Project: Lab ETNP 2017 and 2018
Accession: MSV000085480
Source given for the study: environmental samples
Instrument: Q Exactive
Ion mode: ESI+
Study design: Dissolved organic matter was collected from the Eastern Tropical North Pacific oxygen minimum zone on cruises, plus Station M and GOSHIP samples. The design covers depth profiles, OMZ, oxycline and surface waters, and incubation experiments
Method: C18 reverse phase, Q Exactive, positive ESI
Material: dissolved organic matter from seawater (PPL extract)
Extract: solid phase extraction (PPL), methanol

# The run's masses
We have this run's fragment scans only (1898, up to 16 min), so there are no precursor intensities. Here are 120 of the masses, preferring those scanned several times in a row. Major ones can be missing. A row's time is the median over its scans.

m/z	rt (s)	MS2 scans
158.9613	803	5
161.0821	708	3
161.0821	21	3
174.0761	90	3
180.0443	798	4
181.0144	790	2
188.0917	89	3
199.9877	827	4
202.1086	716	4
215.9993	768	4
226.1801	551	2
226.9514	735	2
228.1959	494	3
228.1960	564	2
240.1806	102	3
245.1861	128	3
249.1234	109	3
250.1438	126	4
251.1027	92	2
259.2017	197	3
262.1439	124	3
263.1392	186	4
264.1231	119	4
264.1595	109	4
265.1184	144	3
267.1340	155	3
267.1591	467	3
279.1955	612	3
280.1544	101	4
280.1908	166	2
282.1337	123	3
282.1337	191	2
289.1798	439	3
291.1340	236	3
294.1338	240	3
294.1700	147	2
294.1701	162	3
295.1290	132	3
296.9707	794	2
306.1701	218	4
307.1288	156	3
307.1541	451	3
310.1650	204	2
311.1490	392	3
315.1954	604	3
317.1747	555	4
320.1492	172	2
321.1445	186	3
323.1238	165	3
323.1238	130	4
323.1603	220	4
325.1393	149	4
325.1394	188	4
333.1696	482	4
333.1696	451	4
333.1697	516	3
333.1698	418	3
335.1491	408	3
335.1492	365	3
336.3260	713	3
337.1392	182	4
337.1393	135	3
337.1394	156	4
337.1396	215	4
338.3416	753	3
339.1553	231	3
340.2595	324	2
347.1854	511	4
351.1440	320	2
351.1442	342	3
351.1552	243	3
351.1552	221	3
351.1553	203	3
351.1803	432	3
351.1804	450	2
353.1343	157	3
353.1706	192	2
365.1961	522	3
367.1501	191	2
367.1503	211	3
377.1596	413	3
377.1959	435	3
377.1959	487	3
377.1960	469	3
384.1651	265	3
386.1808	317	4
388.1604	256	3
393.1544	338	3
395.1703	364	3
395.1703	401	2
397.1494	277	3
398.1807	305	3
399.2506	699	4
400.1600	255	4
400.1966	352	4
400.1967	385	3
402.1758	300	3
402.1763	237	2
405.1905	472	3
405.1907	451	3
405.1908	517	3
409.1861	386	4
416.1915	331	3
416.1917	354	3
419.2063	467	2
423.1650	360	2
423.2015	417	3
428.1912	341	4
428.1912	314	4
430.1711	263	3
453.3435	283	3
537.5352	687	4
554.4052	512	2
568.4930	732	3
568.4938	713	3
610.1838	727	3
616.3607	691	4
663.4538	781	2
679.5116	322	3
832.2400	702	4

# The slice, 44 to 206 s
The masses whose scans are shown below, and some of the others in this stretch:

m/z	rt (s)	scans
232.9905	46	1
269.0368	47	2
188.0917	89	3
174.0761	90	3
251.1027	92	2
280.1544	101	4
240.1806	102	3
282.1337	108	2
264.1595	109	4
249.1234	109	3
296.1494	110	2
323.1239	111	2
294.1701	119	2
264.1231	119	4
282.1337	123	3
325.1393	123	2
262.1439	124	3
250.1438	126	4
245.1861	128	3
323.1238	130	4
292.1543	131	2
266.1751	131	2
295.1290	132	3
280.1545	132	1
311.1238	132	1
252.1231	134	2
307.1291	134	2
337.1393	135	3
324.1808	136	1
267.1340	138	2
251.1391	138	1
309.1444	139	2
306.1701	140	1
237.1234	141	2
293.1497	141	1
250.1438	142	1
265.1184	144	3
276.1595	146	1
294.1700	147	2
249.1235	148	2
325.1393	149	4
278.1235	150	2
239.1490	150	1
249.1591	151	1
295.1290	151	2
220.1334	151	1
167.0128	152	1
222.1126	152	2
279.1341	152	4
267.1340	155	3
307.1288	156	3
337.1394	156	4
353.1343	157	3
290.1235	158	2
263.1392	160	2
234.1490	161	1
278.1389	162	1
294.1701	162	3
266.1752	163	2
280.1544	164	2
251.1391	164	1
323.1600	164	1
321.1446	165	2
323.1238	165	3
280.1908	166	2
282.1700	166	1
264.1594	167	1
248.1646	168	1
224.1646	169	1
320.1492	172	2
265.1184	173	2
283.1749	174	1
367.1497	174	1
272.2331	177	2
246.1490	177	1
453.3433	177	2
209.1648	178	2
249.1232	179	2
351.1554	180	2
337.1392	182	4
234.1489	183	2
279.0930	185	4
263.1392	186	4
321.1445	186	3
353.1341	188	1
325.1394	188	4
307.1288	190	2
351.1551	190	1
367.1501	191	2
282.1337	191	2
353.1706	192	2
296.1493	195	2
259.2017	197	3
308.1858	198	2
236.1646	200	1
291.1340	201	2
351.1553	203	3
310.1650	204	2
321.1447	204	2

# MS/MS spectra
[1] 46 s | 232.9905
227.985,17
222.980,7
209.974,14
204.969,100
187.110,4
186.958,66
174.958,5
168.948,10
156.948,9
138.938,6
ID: Likely inorganic or metal-containing ion. (p = 0.80)

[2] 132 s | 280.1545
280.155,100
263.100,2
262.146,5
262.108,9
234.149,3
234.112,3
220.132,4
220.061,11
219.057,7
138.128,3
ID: Best ion formula, uncertain: C15H22NO4+.

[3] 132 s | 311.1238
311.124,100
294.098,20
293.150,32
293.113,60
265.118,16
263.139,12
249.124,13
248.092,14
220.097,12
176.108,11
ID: Likely formula C14H18N2O6 ([M+H]+, ion C14H19N2O6+). (p = 0.84).
Peaks: 176.108: C11H14NO+ (C3H5NO5 lost) | 220.097: C12H14NO3+ (C2H5NO3 lost) | 248.092: C13H14NO4+ (CH5NO2 lost) | 249.124: C13H17N2O3+ (CH2O3 lost) | 265.118: C13H17N2O4+ (CH2O2 lost) | 293.113: C14H17N2O5+ (H2O lost) | 294.098: C14H16NO6+ (NH3 lost) | 311.124: C14H19N2O6+ precursor

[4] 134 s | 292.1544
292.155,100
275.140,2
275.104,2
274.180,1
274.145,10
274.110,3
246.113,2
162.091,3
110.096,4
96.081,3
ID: Likely formula C16H21NO4 ([M+H]+, ion C16H22NO4+). (p = 0.74).
Peaks: 96.081: C6H10N+ (C10H12O4 lost) | 110.096: C7H12N+ (C9H10O4 lost) | 162.091: C10H12NO+ (C6H10O3 lost) | 246.113: C14H16NO3+ (C2H6O lost) | 274.145: C16H20NO3+ (H2O lost) | 292.155: C16H22NO4+ precursor

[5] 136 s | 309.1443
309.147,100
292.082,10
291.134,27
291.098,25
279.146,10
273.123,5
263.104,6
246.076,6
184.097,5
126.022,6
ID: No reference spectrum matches. No formula scored well. Mass differences fit H2O to 291.134, 2 H2O to 273.123.

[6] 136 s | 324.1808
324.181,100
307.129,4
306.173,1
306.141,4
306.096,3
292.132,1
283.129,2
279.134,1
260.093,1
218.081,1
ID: Best ion formula, uncertain: C17H26NO5+. A better scan would help confirm this.

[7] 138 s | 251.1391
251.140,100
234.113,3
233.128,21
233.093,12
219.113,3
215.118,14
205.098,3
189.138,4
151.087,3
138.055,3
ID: Likely formula C13H18N2O3 ([M+H]+, ion C13H19N2O3+). (p = 0.73).
Peaks: 138.055: C7H8NO2+ (C6H11NO lost) | 151.087: C8H11N2O+ (C5H8O2 lost) | 189.138: C12H17N2+ (CH2O3 lost) | 205.098: C11H13N2O2+ (C2H6O lost) | 215.118: C13H15N2O+ (2 H2O lost) | 219.113: C12H15N2O2+ (CH4O lost) | 233.128: C13H17N2O2+ (H2O lost) | 234.113: C13H16NO3+ (NH3 lost) | 251.140: C13H19N2O3+ precursor

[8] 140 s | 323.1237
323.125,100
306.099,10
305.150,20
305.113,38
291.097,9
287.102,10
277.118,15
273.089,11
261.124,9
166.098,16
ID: Best ion formula, uncertain: C15H19N2O6+.

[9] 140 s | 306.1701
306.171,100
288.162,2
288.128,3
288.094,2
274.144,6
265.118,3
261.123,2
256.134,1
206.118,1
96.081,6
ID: Likely formula C17H23NO4 ([M+H]+, ion C17H24NO4+). (p = 0.81).
Peaks: 96.081: C6H10N+ | 206.118: C12H16NO2+ (C5H8O2 lost) | 256.134: C16H18NO2+ | 274.144: C16H20NO3+ (CH4O lost) | 306.171: C17H24NO4+ precursor

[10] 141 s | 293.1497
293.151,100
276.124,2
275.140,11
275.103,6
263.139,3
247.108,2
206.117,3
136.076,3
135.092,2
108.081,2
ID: Best ion formula, uncertain: C15H21N2O4+. (p = 0.75).
Peaks: 108.081: C7H10N+ (C8H11NO4 lost) | 135.092: C8H11N2+ (C7H10O4 lost) | 136.076: C8H10NO+ (C7H11NO3 lost) | 206.117: C12H16NO2+ (C3H5NO2 lost) | 247.108: C13H15N2O3+ (C2H6O lost) | 263.139: C14H19N2O3+ (CH2O lost) | 275.140: C15H19N2O3+ (H2O lost) | 276.124: C15H18NO4+ (NH3 lost) | 293.151: C15H21N2O4+ precursor

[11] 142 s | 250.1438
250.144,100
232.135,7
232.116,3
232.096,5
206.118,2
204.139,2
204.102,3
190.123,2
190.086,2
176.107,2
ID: Ion formula C14H20NO3+; adduct and structure open.

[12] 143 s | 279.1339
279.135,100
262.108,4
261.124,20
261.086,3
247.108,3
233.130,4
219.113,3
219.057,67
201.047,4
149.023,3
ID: Ion formula C14H19N2O4+; adduct and structure open. A better scan would help confirm this.

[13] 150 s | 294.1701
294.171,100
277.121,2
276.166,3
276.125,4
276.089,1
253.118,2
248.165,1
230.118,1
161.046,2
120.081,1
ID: Best ion formula, uncertain: C16H24NO4+.

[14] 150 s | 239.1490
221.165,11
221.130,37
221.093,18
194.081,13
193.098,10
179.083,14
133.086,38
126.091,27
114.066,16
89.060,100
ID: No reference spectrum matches. No formula scored well. Fragments with one fitting formula: 133.086 C6H13O3+, 126.091 C7H12NO+, 114.066 C4H8N3O+, 89.060 C4H9O2+. Often a marker: 133.086 (polyethylene glycol unit), 89.060 (polyethylene glycol unit); isomers are possible.

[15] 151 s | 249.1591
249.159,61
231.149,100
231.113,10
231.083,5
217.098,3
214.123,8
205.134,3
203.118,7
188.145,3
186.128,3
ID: Best ion formula, uncertain: C14H21N2O2+. This ion alone may not settle the call. (p = 0.53).
Peaks: 203.118: C12H15N2O+ (C2H6O lost) | 214.123: C14H16NO+ (H2O + NH3 lost) | 231.149: C14H19N2O+ (H2O lost) | 249.159: C14H21N2O2+ precursor

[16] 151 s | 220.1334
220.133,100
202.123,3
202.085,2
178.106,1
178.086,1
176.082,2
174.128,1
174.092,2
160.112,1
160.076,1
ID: Best ion formula, uncertain: C13H18NO2+. (p = 0.83).
Structure candidates for C13H17NO2 [M+H]+, most likely first: Fuzanin D, Cc1cccnc1C=CC=CC(O)C(C)O, p=0.19 | O=C1CCCC2=C1C(=O)CC1CCCCN21, p=0.05 | Dihydrosecurinine, O=C1CC2=CCC3CC2(O1)C1CCCCN31, p=0.05 | CC12CC=C3NC(=O)CCC3C1CCC2=O, p=0.03 | none of these, p=0.68
Peaks: 160.076: C10H10NO+ (C3H8O lost) | 160.112: C11H14N+ (C2H4O2 lost) | 174.092: C11H12NO+ (C2H6O lost) | 174.128: C12H16N+ (CH2O2 lost) | 176.082: C11H12O2+• | 178.086: C10H12NO2+ (C3H6 lost) | 202.123: C13H16NO+ (H2O lost) | 220.133: C13H18NO2+ precursor

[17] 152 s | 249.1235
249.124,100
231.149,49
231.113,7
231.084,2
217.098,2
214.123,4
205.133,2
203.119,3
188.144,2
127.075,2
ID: Ion formula C13H17N2O3+; adduct and structure open.

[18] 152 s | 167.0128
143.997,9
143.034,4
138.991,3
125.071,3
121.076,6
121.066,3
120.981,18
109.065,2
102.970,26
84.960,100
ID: Likely inorganic or metal-containing ion. (p = 0.80)

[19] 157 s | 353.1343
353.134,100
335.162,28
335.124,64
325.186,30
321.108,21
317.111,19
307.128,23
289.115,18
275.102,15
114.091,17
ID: Ion formula C16H21N2O7+; adduct and structure open. A better scan would help confirm this. (p = 0.94).
Peaks: 114.091: C6H12NO+ | 275.102: C14H15N2O4+ (C2H6O3 lost) | 289.115: C12H19NO7+• | 321.108: C15H17N2O6+ (CH4O lost) | 335.124: C16H19N2O6+ (H2O lost) | 353.134: C16H21N2O7+ precursor

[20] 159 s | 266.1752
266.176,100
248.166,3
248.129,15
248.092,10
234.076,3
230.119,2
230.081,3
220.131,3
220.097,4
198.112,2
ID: Best ion formula, uncertain: C15H24NO3+.

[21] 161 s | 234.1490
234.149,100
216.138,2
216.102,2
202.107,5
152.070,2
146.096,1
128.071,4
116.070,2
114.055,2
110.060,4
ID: Ion formula C14H20NO2+; adduct and structure open. (p = 0.99).
Peaks: 110.060: C6H8NO+ (C8H12O lost) | 114.055: C5H8NO2+ (C9H12 lost) | 116.070: C5H10NO2+ (C9H10 lost) | 128.071: C6H10NO2+ (C8H10 lost) | 146.096: C10H12N+ (C4H8O2 lost) | 152.070: C8H10NO2+ (C6H10 lost) | 216.138: C14H18NO+ (H2O lost) | 234.149: C14H20NO2+ precursor

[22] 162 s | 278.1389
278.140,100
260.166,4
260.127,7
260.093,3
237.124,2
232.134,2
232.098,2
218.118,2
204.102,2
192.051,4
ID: Likely formula C15H19NO4 ([M+H]+, ion C15H20NO4+).

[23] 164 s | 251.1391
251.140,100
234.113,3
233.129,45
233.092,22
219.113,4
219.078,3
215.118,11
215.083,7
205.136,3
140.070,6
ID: Likely formula C13H18N2O3 ([M+H]+, ion C13H19N2O3+). (p = 0.76).
Peaks: 140.070: C7H10NO2+ (C6H9NO lost) | 215.118: C13H15N2O+ (2 H2O lost) | 219.113: C12H15N2O2+ (CH4O lost) | 233.129: C13H17N2O2+ (H2O lost) | 234.113: C13H16NO3+ (NH3 lost) | 251.140: C13H19N2O3+ precursor

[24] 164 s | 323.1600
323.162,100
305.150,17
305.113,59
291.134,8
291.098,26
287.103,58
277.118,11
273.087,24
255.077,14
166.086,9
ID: Best ion formula, uncertain: C16H23N2O5+. A better scan would help confirm this.

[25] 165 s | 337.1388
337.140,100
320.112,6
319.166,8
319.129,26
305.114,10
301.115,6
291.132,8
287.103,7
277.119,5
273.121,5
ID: Best ion formula, uncertain: C16H21N2O6+. (p = 0.81).
Peaks: 273.121: C12H19NO6+• | 277.119: C14H17N2O4+ (C2H4O2 lost) | 287.103: C15H15N2O4+ | 305.114: C15H17N2O5+ (CH4O lost) | 319.129: C16H19N2O5+ (H2O lost) | 320.112: C16H18NO6+ (NH3 lost) | 337.140: C16H21N2O6+ precursor

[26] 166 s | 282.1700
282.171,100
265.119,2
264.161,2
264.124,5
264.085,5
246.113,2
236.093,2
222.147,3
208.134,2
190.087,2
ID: Likely formula C15H23NO4 ([M+H]+, ion C15H24NO4+).

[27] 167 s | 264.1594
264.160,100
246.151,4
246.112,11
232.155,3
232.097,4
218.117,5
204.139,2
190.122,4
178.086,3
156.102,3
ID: Appears at about the same time as scan 26, and together they fit one molecule, C15H23NO4, as [M+H]+ there and [M+H-H2O]+ here. So this ion is probably C15H22NO3+.
Peaks: 156.102: C8H14NO2+ (C7H8O lost) | 178.086: C10H12NO2+ (C5H10O lost) | 190.122: C12H16NO+ (C3H6O2 lost) | 204.139: C13H18NO+ (C2H4O2 lost) | 218.117: C13H16NO2+ (C2H6O lost) | 264.160: C15H22NO3+ precursor

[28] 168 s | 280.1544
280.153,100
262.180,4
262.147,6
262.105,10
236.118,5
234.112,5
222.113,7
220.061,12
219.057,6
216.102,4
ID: Ion formula C15H22NO4+; adduct and structure open.

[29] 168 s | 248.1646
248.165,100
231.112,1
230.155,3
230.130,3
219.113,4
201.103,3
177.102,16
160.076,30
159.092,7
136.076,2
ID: Best ion formula, uncertain: C15H22NO2+. (p = 0.82).
Peaks: 136.076: C8H10NO+ (C7H12O lost) | 160.076: C10H10NO+ (C5H12O lost) | 230.130: C15H18O2+• | 230.155: C15H20NO+ (H2O lost) | 248.165: C15H22NO2+ precursor

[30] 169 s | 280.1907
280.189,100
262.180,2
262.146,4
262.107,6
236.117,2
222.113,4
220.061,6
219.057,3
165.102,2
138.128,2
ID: Best ion formula, uncertain: C16H26NO3+. A better scan would help confirm this.

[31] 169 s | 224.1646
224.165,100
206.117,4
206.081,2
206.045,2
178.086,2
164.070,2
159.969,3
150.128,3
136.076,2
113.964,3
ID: Best ion formula, uncertain: C13H22NO2+.

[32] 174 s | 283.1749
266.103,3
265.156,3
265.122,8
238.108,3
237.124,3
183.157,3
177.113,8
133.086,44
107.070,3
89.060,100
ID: Likely Hexaethylene glycol, OCCOCCOCCOCCOCCOCCO (C12H26O7, [M+H]+). (p = 0.82). Class: Organooxygen compounds.
Structure candidates for C12H26O7 [M+H]+, most likely first: Hexaethylene glycol, OCCOCCOCCOCCOCCOCCO, p=0.82 | none of these, p=0.18
Peaks: 89.060: C4H9O2+ from *CCOCCO | 133.086: C6H13O3+ from *CCOCCOCCO | 177.113: C8H17O4+ from *CCOCCOCCOCCO

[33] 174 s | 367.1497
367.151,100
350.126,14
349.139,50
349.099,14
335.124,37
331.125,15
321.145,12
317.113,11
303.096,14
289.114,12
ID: Best ion formula, uncertain: C17H23N2O7+. (p = 0.69).
Peaks: 317.113: C16H17N2O5+ | 321.145: C16H21N2O5+ (CH2O2 lost) | 335.124: C16H19N2O6+ (CH4O lost) | 349.139: C17H21N2O6+ (H2O lost) | 367.151: C17H23N2O7+ precursor

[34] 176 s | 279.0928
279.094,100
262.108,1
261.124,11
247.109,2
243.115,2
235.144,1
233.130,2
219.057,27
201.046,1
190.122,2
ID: Best ion formula, uncertain: C18H16OP+.

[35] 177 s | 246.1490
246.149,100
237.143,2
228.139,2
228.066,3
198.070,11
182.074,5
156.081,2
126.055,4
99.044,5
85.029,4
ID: Best ion formula, uncertain: C15H20NO2+.

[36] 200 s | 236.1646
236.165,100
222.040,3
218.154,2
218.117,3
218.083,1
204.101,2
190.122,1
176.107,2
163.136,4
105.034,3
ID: Ion formula C14H22NO2+; adduct and structure open. (p = 0.99).
Peaks: 105.034: C7H5O+ (C7H17NO lost) | 163.136: C11H17N+• | 176.107: C11H14NO+ (C3H8O lost) | 190.122: C12H16NO+ (C2H6O lost) | 218.154: C14H20NO+ (H2O lost) | 236.165: C14H22NO2+ precursor

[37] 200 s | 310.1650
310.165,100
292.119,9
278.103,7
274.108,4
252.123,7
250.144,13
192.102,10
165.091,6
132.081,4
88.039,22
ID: Ion formula C16H24NO5+; adduct and structure open. (p = 1.00).
Peaks: 88.039: C3H6NO2+ | 132.081: C9H10N+ (C7H14O5 lost) | 165.091: C10H13O2+ (C6H11NO3 lost) | 192.102: C11H14NO2+ (C5H10O3 lost) | 250.144: C14H20NO3+ (C2H4O2 lost) | 252.123: C13H18NO4+ (C3H6O lost) | 310.165: C16H24NO5+ precursor

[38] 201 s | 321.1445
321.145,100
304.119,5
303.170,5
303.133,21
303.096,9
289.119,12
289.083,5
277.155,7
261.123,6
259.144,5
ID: Ion formula C16H21N2O5+; adduct and structure open. (p = 0.94).
Peaks: 259.144: C15H19N2O2+ (CH2O3 lost) | 261.123: C14H17N2O3+ (C2H4O2 lost) | 277.155: C15H21N2O3+ (CO2 lost) | 289.119: C15H17N2O4+ (CH4O lost) | 303.133: C16H19N2O4+ (H2O lost) | 304.119: C16H18NO5+ (NH3 lost) | 321.145: C16H21N2O5+ precursor

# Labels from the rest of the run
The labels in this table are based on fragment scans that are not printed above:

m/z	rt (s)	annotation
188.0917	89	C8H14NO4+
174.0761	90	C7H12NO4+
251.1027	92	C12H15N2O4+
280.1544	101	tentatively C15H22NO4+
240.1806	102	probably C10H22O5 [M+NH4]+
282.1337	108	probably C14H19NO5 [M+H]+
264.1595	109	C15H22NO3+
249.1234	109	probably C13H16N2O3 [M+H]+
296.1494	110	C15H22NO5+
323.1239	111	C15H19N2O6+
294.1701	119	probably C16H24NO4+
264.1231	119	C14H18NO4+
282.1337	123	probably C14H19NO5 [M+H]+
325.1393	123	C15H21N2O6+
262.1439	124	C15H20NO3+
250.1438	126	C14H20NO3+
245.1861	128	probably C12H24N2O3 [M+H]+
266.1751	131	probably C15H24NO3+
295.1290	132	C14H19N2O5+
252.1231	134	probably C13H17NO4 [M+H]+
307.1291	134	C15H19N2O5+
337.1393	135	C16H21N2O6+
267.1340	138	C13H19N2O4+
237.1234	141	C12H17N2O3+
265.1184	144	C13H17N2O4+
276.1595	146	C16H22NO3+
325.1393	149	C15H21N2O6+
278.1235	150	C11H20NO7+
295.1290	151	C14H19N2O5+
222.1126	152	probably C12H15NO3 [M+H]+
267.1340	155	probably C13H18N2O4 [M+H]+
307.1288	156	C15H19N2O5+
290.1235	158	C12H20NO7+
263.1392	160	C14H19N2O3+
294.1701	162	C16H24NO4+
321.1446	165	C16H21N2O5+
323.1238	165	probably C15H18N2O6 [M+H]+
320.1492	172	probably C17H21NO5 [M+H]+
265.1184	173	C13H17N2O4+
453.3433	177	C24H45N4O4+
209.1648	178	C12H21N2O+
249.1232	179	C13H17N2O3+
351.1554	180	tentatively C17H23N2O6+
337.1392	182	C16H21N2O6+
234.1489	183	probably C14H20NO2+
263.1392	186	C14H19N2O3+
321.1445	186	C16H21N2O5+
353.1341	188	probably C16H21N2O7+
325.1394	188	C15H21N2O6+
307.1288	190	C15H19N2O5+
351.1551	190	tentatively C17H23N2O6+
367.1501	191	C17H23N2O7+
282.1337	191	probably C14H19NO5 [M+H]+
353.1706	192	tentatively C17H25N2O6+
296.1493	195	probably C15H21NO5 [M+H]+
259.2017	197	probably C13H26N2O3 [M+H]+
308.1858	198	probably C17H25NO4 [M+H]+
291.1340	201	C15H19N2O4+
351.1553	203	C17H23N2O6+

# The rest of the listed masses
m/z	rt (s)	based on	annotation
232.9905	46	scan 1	probably an inorganic or metal-containing ion
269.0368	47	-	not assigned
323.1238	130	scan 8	tentatively C15H19N2O6+
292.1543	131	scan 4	probably C16H21NO4 [M+H]+
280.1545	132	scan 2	tentatively C15H22NO4+
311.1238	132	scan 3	probably C14H18N2O6 [M+H]+
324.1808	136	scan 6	tentatively C17H26NO5+
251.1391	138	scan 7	probably C13H18N2O3 [M+H]+
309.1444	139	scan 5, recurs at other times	not assigned (perhaps background, or a peak's tail)
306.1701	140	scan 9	probably C17H23NO4 [M+H]+
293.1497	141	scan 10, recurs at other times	tentatively C15H21N2O4+ (perhaps background, or a peak's tail)
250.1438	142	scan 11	probably C14H20NO3+
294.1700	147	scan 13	tentatively C16H24NO4+
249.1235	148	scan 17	probably C13H17N2O3+
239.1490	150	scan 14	not assigned
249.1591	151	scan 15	tentatively C14H21N2O2+
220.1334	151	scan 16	tentatively C13H18NO2+
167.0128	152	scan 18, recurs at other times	probably an inorganic or metal-containing ion (perhaps background, or a peak's tail)
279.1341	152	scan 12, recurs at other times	probably C14H19N2O4+ (perhaps background, or a peak's tail)
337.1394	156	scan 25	tentatively C16H21N2O6+
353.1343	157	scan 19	probably C16H21N2O7+
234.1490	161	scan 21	C14H20NO2+
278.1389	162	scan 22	probably C15H19NO4 [M+H]+
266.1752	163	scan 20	tentatively C15H24NO3+
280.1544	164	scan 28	probably C15H22NO4+
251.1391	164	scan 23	probably C13H18N2O3 [M+H]+
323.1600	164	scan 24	tentatively C16H23N2O5+
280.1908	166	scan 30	tentatively C16H26NO3+
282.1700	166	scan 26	probably C15H23NO4 [M+H]+
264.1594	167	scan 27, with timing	probably [M+H-H2O]+ of the molecule that gives 282.1700 (C15H23NO4)
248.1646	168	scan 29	tentatively C15H22NO2+
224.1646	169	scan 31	tentatively C13H22NO2+
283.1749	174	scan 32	likely Hexaethylene glycol, C12H26O7 [M+H]+, usually a lab contaminant
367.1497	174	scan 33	tentatively C17H23N2O7+
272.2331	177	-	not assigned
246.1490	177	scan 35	tentatively C15H20NO2+
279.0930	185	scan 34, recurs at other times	tentatively C18H16OP+ (perhaps background, or a peak's tail)
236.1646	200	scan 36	C14H22NO2+
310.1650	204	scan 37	C16H24NO5+
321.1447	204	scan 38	C16H21N2O5+

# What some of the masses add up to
- At 166 s, 2 masses probably come from one molecule, C15H23NO4: 282.1700 [M+H]+ and 264.1594 [M+H-H2O]+.